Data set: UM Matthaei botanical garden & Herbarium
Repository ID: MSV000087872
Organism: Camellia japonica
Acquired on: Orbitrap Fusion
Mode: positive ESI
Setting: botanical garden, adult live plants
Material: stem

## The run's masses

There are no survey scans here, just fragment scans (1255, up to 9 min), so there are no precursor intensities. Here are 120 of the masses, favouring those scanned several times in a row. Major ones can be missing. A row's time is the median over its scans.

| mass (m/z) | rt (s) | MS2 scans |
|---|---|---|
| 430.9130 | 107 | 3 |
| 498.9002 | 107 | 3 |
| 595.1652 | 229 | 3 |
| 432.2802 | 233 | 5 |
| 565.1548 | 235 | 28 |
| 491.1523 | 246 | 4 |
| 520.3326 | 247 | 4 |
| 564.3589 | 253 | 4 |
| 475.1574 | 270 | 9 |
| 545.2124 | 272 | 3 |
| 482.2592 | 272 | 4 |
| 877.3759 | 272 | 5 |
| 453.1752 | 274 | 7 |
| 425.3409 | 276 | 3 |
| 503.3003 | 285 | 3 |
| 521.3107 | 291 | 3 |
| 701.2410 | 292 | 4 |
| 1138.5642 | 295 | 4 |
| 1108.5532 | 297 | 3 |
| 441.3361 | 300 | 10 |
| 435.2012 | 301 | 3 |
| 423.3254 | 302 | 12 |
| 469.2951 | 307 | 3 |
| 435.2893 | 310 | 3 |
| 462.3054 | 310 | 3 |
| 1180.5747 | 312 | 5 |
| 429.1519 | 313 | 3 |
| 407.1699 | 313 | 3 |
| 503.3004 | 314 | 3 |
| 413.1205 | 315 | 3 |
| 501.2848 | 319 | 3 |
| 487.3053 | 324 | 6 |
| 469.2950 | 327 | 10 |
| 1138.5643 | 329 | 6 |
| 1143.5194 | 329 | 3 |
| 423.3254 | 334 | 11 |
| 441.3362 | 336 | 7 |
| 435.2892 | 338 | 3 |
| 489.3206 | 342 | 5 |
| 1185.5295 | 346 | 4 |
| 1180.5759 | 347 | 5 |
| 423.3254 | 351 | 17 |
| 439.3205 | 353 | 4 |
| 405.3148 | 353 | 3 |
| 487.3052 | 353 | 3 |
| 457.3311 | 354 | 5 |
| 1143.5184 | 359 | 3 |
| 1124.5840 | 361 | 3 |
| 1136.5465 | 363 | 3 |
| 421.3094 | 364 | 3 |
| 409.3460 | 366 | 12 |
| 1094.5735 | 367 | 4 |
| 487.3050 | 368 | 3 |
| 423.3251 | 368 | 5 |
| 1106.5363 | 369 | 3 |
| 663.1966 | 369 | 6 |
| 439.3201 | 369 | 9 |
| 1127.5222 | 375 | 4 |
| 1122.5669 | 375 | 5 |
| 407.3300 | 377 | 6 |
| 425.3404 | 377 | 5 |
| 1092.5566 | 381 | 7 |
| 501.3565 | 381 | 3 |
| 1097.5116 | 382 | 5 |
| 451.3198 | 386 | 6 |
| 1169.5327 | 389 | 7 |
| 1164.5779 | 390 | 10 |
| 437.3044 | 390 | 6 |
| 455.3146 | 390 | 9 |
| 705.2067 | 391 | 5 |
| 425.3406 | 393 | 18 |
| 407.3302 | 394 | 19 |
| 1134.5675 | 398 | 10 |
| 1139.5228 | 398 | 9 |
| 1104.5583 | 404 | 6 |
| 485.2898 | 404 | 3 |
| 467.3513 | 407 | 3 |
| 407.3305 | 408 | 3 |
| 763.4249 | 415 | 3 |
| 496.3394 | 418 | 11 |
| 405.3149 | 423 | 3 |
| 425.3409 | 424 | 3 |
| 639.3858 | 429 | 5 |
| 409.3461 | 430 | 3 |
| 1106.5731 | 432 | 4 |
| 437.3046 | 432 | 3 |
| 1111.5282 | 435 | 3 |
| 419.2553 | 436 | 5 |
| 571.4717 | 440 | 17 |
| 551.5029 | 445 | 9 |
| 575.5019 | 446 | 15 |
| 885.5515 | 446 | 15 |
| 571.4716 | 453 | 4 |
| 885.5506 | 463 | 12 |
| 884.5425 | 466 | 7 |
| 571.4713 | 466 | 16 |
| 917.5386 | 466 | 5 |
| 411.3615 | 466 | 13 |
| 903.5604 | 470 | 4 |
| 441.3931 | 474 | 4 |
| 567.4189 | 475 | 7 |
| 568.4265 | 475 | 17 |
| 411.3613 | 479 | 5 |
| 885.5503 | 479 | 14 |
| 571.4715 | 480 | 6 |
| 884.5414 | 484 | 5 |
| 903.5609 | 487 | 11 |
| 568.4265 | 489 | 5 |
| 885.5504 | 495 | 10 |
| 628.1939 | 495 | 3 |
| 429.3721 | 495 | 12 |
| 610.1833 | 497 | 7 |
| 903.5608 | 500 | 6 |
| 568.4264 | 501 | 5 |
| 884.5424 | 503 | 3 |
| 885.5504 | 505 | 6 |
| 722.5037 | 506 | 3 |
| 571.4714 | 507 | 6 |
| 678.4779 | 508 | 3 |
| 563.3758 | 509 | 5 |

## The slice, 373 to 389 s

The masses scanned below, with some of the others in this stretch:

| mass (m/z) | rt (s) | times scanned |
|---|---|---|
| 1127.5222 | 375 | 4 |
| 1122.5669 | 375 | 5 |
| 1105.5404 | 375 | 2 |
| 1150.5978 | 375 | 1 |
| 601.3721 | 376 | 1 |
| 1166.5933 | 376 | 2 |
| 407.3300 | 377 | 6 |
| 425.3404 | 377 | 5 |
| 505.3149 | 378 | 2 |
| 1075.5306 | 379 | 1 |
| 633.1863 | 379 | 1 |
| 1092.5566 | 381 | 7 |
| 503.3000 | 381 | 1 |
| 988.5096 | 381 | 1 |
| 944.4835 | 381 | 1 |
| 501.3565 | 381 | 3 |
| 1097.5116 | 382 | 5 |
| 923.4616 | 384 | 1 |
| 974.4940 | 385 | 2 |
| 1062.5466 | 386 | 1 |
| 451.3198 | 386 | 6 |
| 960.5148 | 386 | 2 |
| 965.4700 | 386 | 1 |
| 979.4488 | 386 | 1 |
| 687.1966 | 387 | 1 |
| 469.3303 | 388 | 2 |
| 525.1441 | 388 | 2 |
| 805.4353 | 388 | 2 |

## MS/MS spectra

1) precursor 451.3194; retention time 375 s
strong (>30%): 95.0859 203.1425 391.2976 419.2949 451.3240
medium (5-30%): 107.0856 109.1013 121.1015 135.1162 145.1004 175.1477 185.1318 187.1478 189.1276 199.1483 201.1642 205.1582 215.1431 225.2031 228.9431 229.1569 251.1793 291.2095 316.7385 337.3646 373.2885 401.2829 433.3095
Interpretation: Ion formula C30H43O3+; adduct and structure open. Possibly formed in the source.
Annotated peaks:
  95.0859 = C7H11+
  107.0856 = C8H11+
  109.1013 = C8H13+
  121.1015 = C9H13+
  135.1162 = C10H15+
  145.1004 = C11H13+
  175.1477 = C13H19+
  185.1318 = C14H17+
  187.1478 = C14H19+
  189.1276 = C13H17O+
  199.1483 = C15H19+
  201.1642 = C15H21+
  203.1425 = C14H19O+
  205.1582 = C14H21O+
  215.1431 = C15H19O+
  251.1793 = C19H23+
  373.2885 = C28H37+ (C2H6O3 lost)
  401.2829 = C29H37O+
  419.2949 = C29H39O2+ (CH4O lost)
  433.3095 = C30H41O2+ (H2O lost)
  451.3240 = precursor

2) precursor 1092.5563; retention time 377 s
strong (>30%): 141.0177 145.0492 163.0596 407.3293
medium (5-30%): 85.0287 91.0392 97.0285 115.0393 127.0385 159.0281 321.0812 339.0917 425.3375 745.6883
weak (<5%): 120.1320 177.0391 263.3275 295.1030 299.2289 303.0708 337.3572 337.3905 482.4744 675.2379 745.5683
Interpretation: [M+NH4]+ of C52H82O23; a weak lead is CC1(C)CCC2(O)C(=O)CC3(C)C(=CCC4C5(C)CCC(OC6OC(C(=O)O)C(O)C(OC7OC(CO)C(O)C(O)C7OC7OCC(O)C(O)C7O)C6OC6OC(CO)C(O)C(O)C6O)C(C)(C)C5CCC43C)C2C1 or something close to it.
Structure candidates for C52H82O23 [M+NH4]+, most likely first:
  CC1(C)CCC2(O)C(=O)CC3(C)C(=CCC4C5(C)CCC(OC6OC(C(=O)O)C(O)C(OC7OC(CO)C(O)C(O)C7OC7OCC(O)C(O)C7O)C6OC6OC(CO)C(O)C(O)C6O)C(C)(C)C5CCC43C)C2C1, p=0.21
  CC1(C)CCC2(O)C(=O)CC3(C)C(=CCC4C5(C)CCC(OC6OC(C(=O)O)C(O)C(OC7OC(CO)C(O)C(O)C7O)C6OC6OCC(O)C(O)C6OC6OC(CO)C(O)C(O)C6O)C(C)(C)C5CCC43C)C2C1, p=0.04
  something else, p=0.75
Annotated peaks:
  85.0287 = C4H5O2+
  91.0392 = C3H7O3+
  97.0285 = C5H5O2+
  115.0393 = C5H7O3+
  127.0385 = C6H7O3+
  141.0177 = C6H5O4+
  145.0492 = C6H9O4+
  159.0281 = C6H7O5+
  163.0596 = C6H11O5+
  177.0391 = C6H9O6+
  303.0708 = C12H15O9+
  321.0812 = C12H17O10+
  339.0917 = C12H19O11+
  407.3293 = C29H43O+

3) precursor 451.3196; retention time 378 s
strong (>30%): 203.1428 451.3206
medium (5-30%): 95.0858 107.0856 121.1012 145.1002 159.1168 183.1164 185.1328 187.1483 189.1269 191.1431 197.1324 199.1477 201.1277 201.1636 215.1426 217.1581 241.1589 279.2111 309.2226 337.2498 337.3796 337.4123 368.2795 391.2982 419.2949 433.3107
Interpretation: Ion formula C30H43O3+; adduct and structure open. Possibly formed in the source.
Annotated peaks:
  95.0858 = C7H11+
  107.0856 = C8H11+
  121.1012 = C9H13+
  159.1168 = C12H15+
  183.1164 = C14H15+
  185.1328 = C14H17+
  187.1483 = C14H19+
  189.1269 = C13H17O+
  191.1431 = C13H19O+
  197.1324 = C15H17+
  199.1477 = C15H19+
  201.1277 = C14H17O+
  201.1636 = C15H21+
  203.1428 = C14H19O+
  215.1426 = C15H19O+
  217.1581 = C15H21O+
  241.1589 = C17H21O+
  279.2111 = C21H27+
  309.2226 = C22H29O+
  391.2982 = C28H39O+ (C2H4O2 lost)
  419.2949 = C29H39O2+ (CH4O lost)
  433.3107 = C30H41O2+ (H2O lost)
  451.3206 = precursor

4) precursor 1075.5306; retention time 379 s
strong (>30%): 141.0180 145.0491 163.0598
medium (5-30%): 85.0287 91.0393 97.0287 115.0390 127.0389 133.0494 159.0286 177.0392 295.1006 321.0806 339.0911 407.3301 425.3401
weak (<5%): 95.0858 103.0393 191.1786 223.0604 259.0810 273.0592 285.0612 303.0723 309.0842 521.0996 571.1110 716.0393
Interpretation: Comes out with scan 2, and the two masses fit one molecule, C52H82O23, as [M+NH4]+ there and [M+H]+ here. [M+H]+ of C52H82O23; a weak lead is CC1(C)CCC2(O)C(=O)CC3(C)C(=CCC4C5(C)CCC(OC6OC(C(=O)O)C(O)C(OC7OC(CO)C(O)C(O)C7OC7OCC(O)C(O)C7O)C6OC6OC(CO)C(O)C(O)C6O)C(C)(C)C5CCC43C)C2C1 or something close to it.
Annotated peaks:
  85.0287 = C4H5O2+
  91.0393 = C3H7O3+
  97.0287 = C5H5O2+
  115.0390 = C5H7O3+
  127.0389 = C6H7O3+
  133.0494 = C5H9O4+
  141.0180 = C6H5O4+
  145.0491 = C6H9O4+
  159.0286 = C6H7O5+
  163.0598 = C6H11O5+
  177.0392 = C6H9O6+
  321.0806 = C12H17O10+
  339.0911 = C12H19O11+
  407.3301 = C29H43O+
  425.3401 = C29H45O2+

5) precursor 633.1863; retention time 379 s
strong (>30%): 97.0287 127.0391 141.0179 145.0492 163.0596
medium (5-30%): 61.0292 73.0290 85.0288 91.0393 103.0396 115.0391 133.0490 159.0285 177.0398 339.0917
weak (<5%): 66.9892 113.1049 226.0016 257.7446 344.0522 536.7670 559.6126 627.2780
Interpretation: Ion formula C23H37O20+; adduct and structure open. Class: Organooxygen compounds.
Annotated peaks:
  61.0292 = C2H5O2+
  73.0290 = C3H5O2+
  85.0288 = C4H5O2+
  91.0393 = C3H7O3+
  97.0287 = C5H5O2+
  103.0396 = C4H7O3+
  115.0391 = C5H7O3+
  127.0391 = C6H7O3+
  133.0490 = C5H9O4+
  141.0179 = C6H5O4+
  145.0492 = C6H9O4+
  159.0285 = C6H7O5+
  163.0596 = C6H11O5+
  177.0398 = C6H9O6+
  339.0917 = C12H19O11+

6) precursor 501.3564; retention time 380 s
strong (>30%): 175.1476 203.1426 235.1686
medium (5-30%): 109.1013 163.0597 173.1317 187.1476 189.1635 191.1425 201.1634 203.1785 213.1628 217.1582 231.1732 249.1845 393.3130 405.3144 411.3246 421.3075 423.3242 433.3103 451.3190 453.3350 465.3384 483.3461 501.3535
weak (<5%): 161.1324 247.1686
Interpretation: Ion formula C31H49O5+; adduct and structure open.
Annotated peaks:
  109.1013 = C8H13+
  161.1324 = C12H17+
  163.0597 = C6H11O5+
  173.1317 = C13H17+
  175.1476 = C13H19+
  187.1476 = C14H19+
  189.1635 = C14H21+
  191.1425 = C13H19O+
  201.1634 = C15H21+
  203.1426 = C14H19O+
  217.1582 = C15H21O+
  235.1686 = C15H23O2+
  247.1686 = C16H23O2+
  249.1845 = C16H25O2+
  405.3144 = C29H41O+
  411.3246 = C28H43O2+ (C3H6O3 lost)
  423.3242 = C29H43O2+ (C2H6O3 lost)
  433.3103 = C30H41O2+
  451.3190 = C30H43O3+
  453.3350 = C30H45O3+ (CH4O2 lost)
  465.3384 = C31H45O3+ (2 H2O lost)
  483.3461 = C31H47O4+ (H2O lost)
  501.3535 = precursor

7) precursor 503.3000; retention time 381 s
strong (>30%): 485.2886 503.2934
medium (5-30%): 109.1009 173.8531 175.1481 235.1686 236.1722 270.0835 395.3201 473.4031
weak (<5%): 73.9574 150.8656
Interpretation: Losses from the precursor: H2O to 485.2886. Fragments with one fitting formula: 109.1009 C8H13+. Formula: undetermined. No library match.

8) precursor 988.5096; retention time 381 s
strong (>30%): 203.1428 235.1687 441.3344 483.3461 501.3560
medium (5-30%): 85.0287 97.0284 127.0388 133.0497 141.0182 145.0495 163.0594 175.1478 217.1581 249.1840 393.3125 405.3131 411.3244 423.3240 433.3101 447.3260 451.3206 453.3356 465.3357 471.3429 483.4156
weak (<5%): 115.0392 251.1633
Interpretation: Likely formula C48H74O20 ([M+NH4]+, ion C48H78NO20+).
Annotated peaks:
  85.0287 = C4H5O2+
  97.0284 = C5H5O2+
  115.0392 = C5H7O3+
  127.0388 = C6H7O3+
  133.0497 = C5H9O4+
  141.0182 = C6H5O4+
  145.0495 = C6H9O4+
  163.0594 = C6H11O5+
  175.1478 = C13H19+
  203.1428 = C14H19O+
  217.1581 = C15H21O+
  235.1687 = C15H23O2+
  249.1840 = C16H25O2+
  251.1633 = C15H23O3+
  411.3244 = C28H43O2+
  433.3101 = C30H41O2+
  447.3260 = C31H43O2+
  451.3206 = C30H43O3+
  453.3356 = C30H45O3+
  465.3357 = C31H45O3+
  483.3461 = C31H47O4+
  501.3560 = C31H49O5+

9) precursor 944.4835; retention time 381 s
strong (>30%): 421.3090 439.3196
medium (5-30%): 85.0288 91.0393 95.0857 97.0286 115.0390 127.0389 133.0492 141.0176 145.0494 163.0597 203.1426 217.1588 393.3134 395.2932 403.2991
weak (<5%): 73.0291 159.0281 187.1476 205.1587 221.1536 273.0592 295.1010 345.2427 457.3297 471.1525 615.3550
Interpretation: Likely formula C46H70O19 ([M+NH4]+, ion C46H74NO19+).
Annotated peaks:
  73.0291 = C3H5O2+
  85.0288 = C4H5O2+
  91.0393 = C3H7O3+
  95.0857 = C7H11+
  97.0286 = C5H5O2+
  115.0390 = C5H7O3+
  127.0389 = C6H7O3+
  133.0492 = C5H9O4+
  141.0176 = C6H5O4+
  145.0494 = C6H9O4+
  159.0281 = C6H7O5+
  163.0597 = C6H11O5+
  203.1426 = C14H19O+
  217.1588 = C15H21O+
  221.1536 = C14H21O2+
  395.2932 = C27H39O2+
  403.2991 = C29H39O+
  421.3090 = C29H41O2+
  439.3196 = C29H43O3+

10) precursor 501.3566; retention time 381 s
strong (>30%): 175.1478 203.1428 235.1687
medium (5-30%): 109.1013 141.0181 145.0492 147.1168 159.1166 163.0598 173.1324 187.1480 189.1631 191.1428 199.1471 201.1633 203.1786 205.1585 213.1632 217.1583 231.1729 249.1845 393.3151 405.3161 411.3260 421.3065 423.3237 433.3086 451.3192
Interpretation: Ion formula C31H49O5+; adduct and structure open.
Annotated peaks:
  109.1013 = C8H13+
  141.0181 = C6H5O4+
  145.0492 = C6H9O4+
  147.1168 = C11H15+
  159.1166 = C12H15+
  163.0598 = C6H11O5+
  173.1324 = C13H17+
  175.1478 = C13H19+
  187.1480 = C14H19+
  189.1631 = C14H21+
  191.1428 = C13H19O+
  201.1633 = C15H21+
  203.1428 = C14H19O+
  205.1585 = C14H21O+
  213.1632 = C16H21+
  217.1583 = C15H21O+
  235.1687 = C15H23O2+
  249.1845 = C16H25O2+
  393.3151 = C28H41O+
  405.3161 = C29H41O+
  411.3260 = C28H43O2+ (C3H6O3 lost)
  433.3086 = C30H41O2+
  451.3192 = C30H43O3+

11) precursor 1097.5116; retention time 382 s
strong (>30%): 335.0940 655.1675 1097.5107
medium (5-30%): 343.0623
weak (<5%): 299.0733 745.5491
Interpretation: Comes out with scan 2, and together they fit one molecule, C52H82O23, as [M+NH4]+ there and [M+Na]+ here. [M+Na]+ of C52H82O23; a weak lead is CC1(C)CCC2(O)C(=O)CC3(C)C(=CCC4C5(C)CCC(OC6OC(C(=O)O)C(O)C(OC7OC(CO)C(O)C(O)C7OC7OCC(O)C(O)C7O)C6OC6OC(CO)C(O)C(O)C6O)C(C)(C)C5CCC43C)C2C1 or something close to it. Class: Organooxygen compounds.
Annotated peaks:
  335.0940 = C11H20NaO10+
  655.1675 = C23H36NaO20+
  1097.5107 = precursor

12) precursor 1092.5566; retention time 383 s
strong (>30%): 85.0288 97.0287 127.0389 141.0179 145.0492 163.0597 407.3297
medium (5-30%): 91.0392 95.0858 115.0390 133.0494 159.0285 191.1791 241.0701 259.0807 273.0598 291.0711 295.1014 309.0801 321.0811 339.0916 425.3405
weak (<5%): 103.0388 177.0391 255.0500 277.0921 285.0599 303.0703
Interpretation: [M+NH4]+ of C52H82O23; a weak lead is CC1(C)CCC2(O)C(=O)CC3(C)C(=CCC4C5(C)CCC(OC6OC(C(=O)O)C(O)C(OC7OC(CO)C(O)C(O)C7OC7OCC(O)C(O)C7O)C6OC6OC(CO)C(O)C(O)C6O)C(C)(C)C5CCC43C)C2C1 or something close to it.
Structure candidates for C52H82O23 [M+NH4]+, most likely first:
  CC1(C)CCC2(O)C(=O)CC3(C)C(=CCC4C5(C)CCC(OC6OC(C(=O)O)C(O)C(OC7OC(CO)C(O)C(O)C7OC7OCC(O)C(O)C7O)C6OC6OC(CO)C(O)C(O)C6O)C(C)(C)C5CCC43C)C2C1, p=0.21
  CC1(C)CCC2(O)C(=O)CC3(C)C(=CCC4C5(C)CCC(OC6OC(C(=O)O)C(O)C(OC7OC(CO)C(O)C(O)C7O)C6OC6OCC(O)C(O)C6OC6OC(CO)C(O)C(O)C6O)C(C)(C)C5CCC43C)C2C1, p=0.04
  something else, p=0.75
Annotated peaks:
  85.0288 = C4H5O2+
  91.0392 = C3H7O3+
  95.0858 = C7H11+
  97.0287 = C5H5O2+
  115.0390 = C5H7O3+
  127.0389 = C6H7O3+
  133.0494 = C5H9O4+
  141.0179 = C6H5O4+
  145.0492 = C6H9O4+
  159.0285 = C6H7O5+
  163.0597 = C6H11O5+
  191.1791 = C14H23+
  241.0701 = C11H13O6+
  259.0807 = C11H15O7+
  273.0598 = C11H13O8+
  291.0711 = C11H15O9+
  295.1014 = C11H19O9+
  321.0811 = C12H17O10+
  339.0916 = C12H19O11+
  407.3297 = C29H43O+
  425.3405 = C29H45O2+

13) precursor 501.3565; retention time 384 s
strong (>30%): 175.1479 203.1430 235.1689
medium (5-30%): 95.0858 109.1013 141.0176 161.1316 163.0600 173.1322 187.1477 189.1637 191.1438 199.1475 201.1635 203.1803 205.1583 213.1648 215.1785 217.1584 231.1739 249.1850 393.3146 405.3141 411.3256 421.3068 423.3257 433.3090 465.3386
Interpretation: Ion formula C31H49O5+; adduct and structure open.
Annotated peaks:
  95.0858 = C7H11+
  109.1013 = C8H13+
  141.0176 = C6H5O4+
  163.0600 = C6H11O5+
  173.1322 = C13H17+
  175.1479 = C13H19+
  187.1477 = C14H19+
  189.1637 = C14H21+
  191.1438 = C13H19O+
  199.1475 = C15H19+
  201.1635 = C15H21+
  203.1430 = C14H19O+
  203.1803 = C15H23+
  205.1583 = C14H21O+
  213.1648 = C16H21+
  217.1584 = C15H21O+
  231.1739 = C16H23O+
  235.1689 = C15H23O2+
  249.1850 = C16H25O2+
  393.3146 = C28H41O+
  405.3141 = C29H41O+
  411.3256 = C28H43O2+ (C3H6O3 lost)
  423.3257 = C29H43O2+ (C2H6O3 lost)
  433.3090 = C30H41O2+
  465.3386 = C31H45O3+ (2 H2O lost)

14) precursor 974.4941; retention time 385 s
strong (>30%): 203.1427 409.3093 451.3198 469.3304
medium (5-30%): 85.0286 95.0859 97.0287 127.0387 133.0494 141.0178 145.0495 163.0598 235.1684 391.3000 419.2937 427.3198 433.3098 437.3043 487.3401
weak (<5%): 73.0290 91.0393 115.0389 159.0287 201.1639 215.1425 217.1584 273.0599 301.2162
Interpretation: Likely formula C47H72O20 ([M+NH4]+, ion C47H76NO20+).
Annotated peaks:
  85.0286 = C4H5O2+
  91.0393 = C3H7O3+
  95.0859 = C7H11+
  97.0287 = C5H5O2+
  115.0389 = C5H7O3+
  127.0387 = C6H7O3+
  133.0494 = C5H9O4+
  141.0178 = C6H5O4+
  145.0495 = C6H9O4+
  159.0287 = C6H7O5+
  163.0598 = C6H11O5+
  203.1427 = C14H19O+
  235.1684 = C15H23O2+
  391.3000 = C28H39O+
  409.3093 = C28H41O2+
  419.2937 = C29H39O2+
  427.3198 = C28H43O3+
  433.3098 = C30H41O2+
  437.3043 = C29H41O3+
  451.3198 = C30H43O3+
  469.3304 = C30H45O4+
  487.3401 = C30H47O5+

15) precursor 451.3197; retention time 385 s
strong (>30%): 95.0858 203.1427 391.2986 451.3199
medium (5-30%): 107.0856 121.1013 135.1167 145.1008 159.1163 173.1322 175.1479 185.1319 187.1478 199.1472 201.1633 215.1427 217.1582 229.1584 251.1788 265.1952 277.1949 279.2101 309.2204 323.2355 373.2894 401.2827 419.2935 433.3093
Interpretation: Ion formula C30H43O3+; adduct and structure open. Possibly formed in the source.
Annotated peaks:
  95.0858 = C7H11+
  107.0856 = C8H11+
  121.1013 = C9H13+
  135.1167 = C10H15+
  145.1008 = C11H13+
  159.1163 = C12H15+
  173.1322 = C13H17+
  175.1479 = C13H19+
  185.1319 = C14H17+
  187.1478 = C14H19+
  201.1633 = C15H21+
  203.1427 = C14H19O+
  215.1427 = C15H19O+
  217.1582 = C15H21O+
  229.1584 = C16H21O+
  251.1788 = C19H23+
  265.1952 = C20H25+
  277.1949 = C21H25+
  279.2101 = C21H27+
  309.2204 = C22H29O+
  373.2894 = C28H37+ (C2H6O3 lost)
  391.2986 = C28H39O+ (C2H4O2 lost)
  401.2827 = C29H37O+
  419.2935 = C29H39O2+ (CH4O lost)
  433.3093 = C30H41O2+ (H2O lost)
  451.3199 = precursor

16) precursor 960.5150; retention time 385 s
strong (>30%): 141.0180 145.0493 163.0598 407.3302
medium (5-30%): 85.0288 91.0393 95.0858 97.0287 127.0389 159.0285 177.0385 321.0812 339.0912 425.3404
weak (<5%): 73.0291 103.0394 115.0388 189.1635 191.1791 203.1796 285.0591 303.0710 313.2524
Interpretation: Likely formula C47H74O19 ([M+NH4]+, ion C47H78NO19+).
Annotated peaks:
  85.0288 = C4H5O2+
  91.0393 = C3H7O3+
  95.0858 = C7H11+
  97.0287 = C5H5O2+
  127.0389 = C6H7O3+
  141.0180 = C6H5O4+
  145.0493 = C6H9O4+
  159.0285 = C6H7O5+
  163.0598 = C6H11O5+
  321.0812 = C12H17O10+
  339.0912 = C12H19O11+
  407.3302 = C29H43O+
  425.3404 = C29H45O2+

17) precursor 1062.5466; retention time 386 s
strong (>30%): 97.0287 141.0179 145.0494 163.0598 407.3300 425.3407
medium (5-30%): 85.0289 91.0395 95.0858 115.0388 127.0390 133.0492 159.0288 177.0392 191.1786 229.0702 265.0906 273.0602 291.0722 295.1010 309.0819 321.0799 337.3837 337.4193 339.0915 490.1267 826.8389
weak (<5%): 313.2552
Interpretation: [M+NH4]+ of C51H80O22; a weak lead is CC1(C)CCC2(O)C(=O)CC3(C)C(=CCC4C5(C)CCC(OC6OC(C(=O)O)C(OC7OC(CO)C(O)C7O)C(OC7OCC(O)C(O)C7O)C6OC6OC(CO)C(O)C(O)C6O)C(C)(C)C5CCC43C)C2C1 or something close to it.
Annotated peaks:
  85.0289 = C4H5O2+
  91.0395 = C3H7O3+
  95.0858 = C7H11+
  97.0287 = C5H5O2+
  115.0388 = C5H7O3+
  127.0390 = C6H7O3+
  133.0492 = C5H9O4+
  141.0179 = C6H5O4+
  145.0494 = C6H9O4+
  159.0288 = C6H7O5+
  163.0598 = C6H11O5+
  177.0392 = C6H9O6+
  229.0702 = C10H13O6+
  273.0602 = C11H13O8+
  291.0722 = C11H15O9+
  295.1010 = C21H13NO+•
  309.0819 = C11H17O10+
  337.3837 = C24H49+
  339.0915 = C12H19O11+
  407.3300 = C29H43O+
  425.3407 = C29H45O2+

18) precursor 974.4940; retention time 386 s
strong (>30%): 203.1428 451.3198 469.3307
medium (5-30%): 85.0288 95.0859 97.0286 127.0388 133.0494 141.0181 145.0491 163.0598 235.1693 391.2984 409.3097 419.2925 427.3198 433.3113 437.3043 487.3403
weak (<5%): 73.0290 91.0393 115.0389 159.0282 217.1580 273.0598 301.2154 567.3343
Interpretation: Likely formula C47H72O20 ([M+NH4]+, ion C47H76NO20+).
Annotated peaks:
  73.0290 = C3H5O2+
  85.0288 = C4H5O2+
  91.0393 = C3H7O3+
  95.0859 = C7H11+
  97.0286 = C5H5O2+
  115.0389 = C5H7O3+
  127.0388 = C6H7O3+
  133.0494 = C5H9O4+
  141.0181 = C6H5O4+
  145.0491 = C6H9O4+
  163.0598 = C6H11O5+
  203.1428 = C14H19O+
  235.1693 = C15H23O2+
  391.2984 = C28H39O+
  409.3097 = C28H41O2+
  427.3198 = C28H43O3+
  433.3113 = C30H41O2+
  437.3043 = C29H41O3+
  451.3198 = C30H43O3+
  469.3307 = C30H45O4+
  487.3403 = C30H47O5+

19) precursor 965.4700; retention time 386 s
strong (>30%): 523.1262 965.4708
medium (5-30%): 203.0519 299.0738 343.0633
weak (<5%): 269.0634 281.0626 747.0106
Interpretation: Elutes with scan 16, and the two masses fit one molecule, C47H74O19, as [M+NH4]+ there and [M+Na]+ here. The ion is then C47H74NaO19+.

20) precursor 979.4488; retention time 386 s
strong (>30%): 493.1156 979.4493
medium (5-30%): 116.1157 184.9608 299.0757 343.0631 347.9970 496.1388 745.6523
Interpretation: Elutes with scan 14, and together they fit one molecule, C47H72O20, as [M+NH4]+ there and [M+Na]+ here. The ion is then C47H72NaO20+.
Structure candidates for C47H72O20 [M+Na]+, most likely first:
  CC1(C)CCC2(C(=O)O)C(O)CC3(C)C(=CCC4C5(C)CCC(OC6OC(C(=O)O)C(O)C(OC7OCC(O)C(O)C7O)C6OC6OC(CO)C(O)C(O)C6O)C(C)(C=O)C5CCC43C)C2C1, p=0.48
  CC1CC(OC2OC(C(=O)O)C(O)C(OC3OCC(O)C(O)C3O)C2OC2OC(CO)C(O)C(O)C2O)C(C=O)C2CCC3(C)C(CC=C4C5CC(C)(C)CCC5(C(=O)O)C(O)CC43C)C12C, p=0.07
  CC1(C)CCC2(C(=O)O)C(O)CC3(C)C(=CCC4C5(C)CCC(OC6OC(OC=O)C(O)C(OC7OCC(O)C(O)C7O)C6OC6OC(CO)C(O)C(O)C6O)C(C)(C=O)C5CCC43C)C2C1, p=0.05
  something else, p=0.40
Annotated peaks:
  299.0757 = C13H15O8+
  343.0631 = C12H16NaO10+
  979.4493 = precursor

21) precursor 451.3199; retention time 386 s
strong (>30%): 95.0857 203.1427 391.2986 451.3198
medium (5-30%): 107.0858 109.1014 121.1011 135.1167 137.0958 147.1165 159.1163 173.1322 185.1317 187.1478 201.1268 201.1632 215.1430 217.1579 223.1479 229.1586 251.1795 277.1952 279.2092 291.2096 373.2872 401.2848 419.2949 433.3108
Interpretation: Ion formula C30H43O3+; adduct and structure open. Possibly formed in the source.
Annotated peaks:
  95.0857 = C7H11+
  107.0858 = C8H11+
  109.1014 = C8H13+
  121.1011 = C9H13+
  135.1167 = C10H15+
  137.0958 = C9H13O+
  147.1165 = C11H15+
  159.1163 = C12H15+
  173.1322 = C13H17+
  187.1478 = C14H19+
  201.1268 = C14H17O+
  201.1632 = C15H21+
  203.1427 = C14H19O+
  215.1430 = C15H19O+
  217.1579 = C15H21O+
  223.1479 = C17H19+
  229.1586 = C16H21O+
  251.1795 = C19H23+
  277.1952 = C21H25+
  291.2096 = C22H27+
  391.2986 = C28H39O+ (C2H4O2 lost)
  401.2848 = C29H37O+
  419.2949 = C29H39O2+ (CH4O lost)
  433.3108 = C30H41O2+ (H2O lost)
  451.3198 = precursor

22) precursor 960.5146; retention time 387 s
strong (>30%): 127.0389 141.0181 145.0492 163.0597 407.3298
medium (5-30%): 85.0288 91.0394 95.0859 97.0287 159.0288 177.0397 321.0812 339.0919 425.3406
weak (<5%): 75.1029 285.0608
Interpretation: Likely formula C47H74O19 ([M+NH4]+, ion C47H78NO19+).
Annotated peaks:
  85.0288 = C4H5O2+
  91.0394 = C3H7O3+
  95.0859 = C7H11+
  97.0287 = C5H5O2+
  127.0389 = C6H7O3+
  141.0181 = C6H5O4+
  145.0492 = C6H9O4+
  159.0288 = C6H7O5+
  163.0597 = C6H11O5+
  177.0397 = C6H9O6+
  285.0608 = C12H13O8+
  321.0812 = C12H17O10+
  339.0919 = C12H19O11+
  407.3298 = C29H43O+
  425.3406 = C29H45O2+

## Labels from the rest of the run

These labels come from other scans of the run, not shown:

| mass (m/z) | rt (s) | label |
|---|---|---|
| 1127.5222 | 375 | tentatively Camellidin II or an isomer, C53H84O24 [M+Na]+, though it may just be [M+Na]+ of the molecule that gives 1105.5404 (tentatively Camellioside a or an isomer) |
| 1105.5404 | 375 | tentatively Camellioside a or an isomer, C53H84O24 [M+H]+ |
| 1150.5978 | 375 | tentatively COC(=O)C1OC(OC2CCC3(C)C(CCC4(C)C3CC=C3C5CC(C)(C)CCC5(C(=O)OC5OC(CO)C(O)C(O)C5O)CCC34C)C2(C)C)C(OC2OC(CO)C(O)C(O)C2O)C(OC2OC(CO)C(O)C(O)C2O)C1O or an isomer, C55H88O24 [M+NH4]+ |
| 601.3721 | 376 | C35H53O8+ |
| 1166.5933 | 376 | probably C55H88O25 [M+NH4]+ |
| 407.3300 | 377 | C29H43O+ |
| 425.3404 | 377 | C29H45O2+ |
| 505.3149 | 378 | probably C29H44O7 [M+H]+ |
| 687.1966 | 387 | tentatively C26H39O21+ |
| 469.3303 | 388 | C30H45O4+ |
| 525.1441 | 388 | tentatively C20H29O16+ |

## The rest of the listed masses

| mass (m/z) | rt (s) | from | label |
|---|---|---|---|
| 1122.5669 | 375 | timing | probably [M+NH4]+ of the molecule that gives 1105.5404 (tentatively Camellioside a or an isomer) |
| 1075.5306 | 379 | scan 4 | tentatively CC1(C)CCC2(O)C(=O)CC3(C)C(=CCC4C5(C)CCC(OC6OC(C(=O)O)C(O)C(OC7OC(CO)C(O)C(O)C7OC7OCC(O)C(O)C7O)C6OC6OC(CO)C(O)C(O)C6O)C(C)(C)C5CCC43C)C2C1 or an isomer, C52H82O23 [M+H]+ |
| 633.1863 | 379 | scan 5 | C23H37O20+ |
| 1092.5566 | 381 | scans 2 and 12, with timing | probably [M+NH4]+ of the molecule that gives 1075.5306 (C52H82O23) |
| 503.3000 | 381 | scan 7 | no label |
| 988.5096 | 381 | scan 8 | probably C48H74O20 [M+NH4]+ |
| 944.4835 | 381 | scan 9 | probably C46H70O19 [M+NH4]+ |
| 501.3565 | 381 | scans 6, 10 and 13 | C31H49O5+ |
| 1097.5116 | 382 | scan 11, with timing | probably [M+Na]+ of the molecule that gives 1075.5306 (C52H82O23) |
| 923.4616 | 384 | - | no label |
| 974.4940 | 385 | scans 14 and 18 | probably C47H72O20 [M+NH4]+ |
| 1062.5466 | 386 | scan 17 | tentatively CC1(C)CCC2(O)C(=O)CC3(C)C(=CCC4C5(C)CCC(OC6OC(C(=O)O)C(OC7OC(CO)C(O)C7O)C(OC7OCC(O)C(O)C7O)C6OC6OC(CO)C(O)C(O)C6O)C(C)(C)C5CCC43C)C2C1 or an isomer, C51H80O22 [M+NH4]+ |
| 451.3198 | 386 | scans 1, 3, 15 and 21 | C30H43O3+ |
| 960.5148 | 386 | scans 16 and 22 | probably C47H74O19 [M+NH4]+ |
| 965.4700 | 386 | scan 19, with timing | probably [M+Na]+ of the molecule that gives 960.5148 (C47H74O19) |
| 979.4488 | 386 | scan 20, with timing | probably [M+Na]+ of the molecule that gives 974.4940 (C47H72O20) |
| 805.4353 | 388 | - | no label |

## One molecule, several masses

- At 375 s, 2 masses probably come from one molecule, tentatively Camellioside a or an isomer (C53H84O24): 1105.5404 [M+H]+ and 1122.5669 [M+NH4]+.
- At 379 s, 3 masses probably come from one molecule, tentatively CC1(C)CCC2(O)C(=O)CC3(C)C(=CCC4C5(C)CCC(OC6OC(C(=O)O)C(O)C(OC7OC(CO)C(O)C(O)C7OC7OCC(O)C(O)C7O)C6OC6OC(CO)C(O)C(O)C6O)C(C)(C)C5CCC43C)C2C1 or an isomer (C52H82O23): 1075.5306 [M+H]+, 1097.5116 [M+Na]+ and 1092.5566 [M+NH4]+.
- At 385 s, 2 masses probably come from one molecule, C47H72O20: 974.4940 [M+NH4]+ and 979.4488 [M+Na]+.
- At 386 s, 2 masses probably come from one molecule, C47H74O19: 960.5148 [M+NH4]+ and 965.4700 [M+Na]+.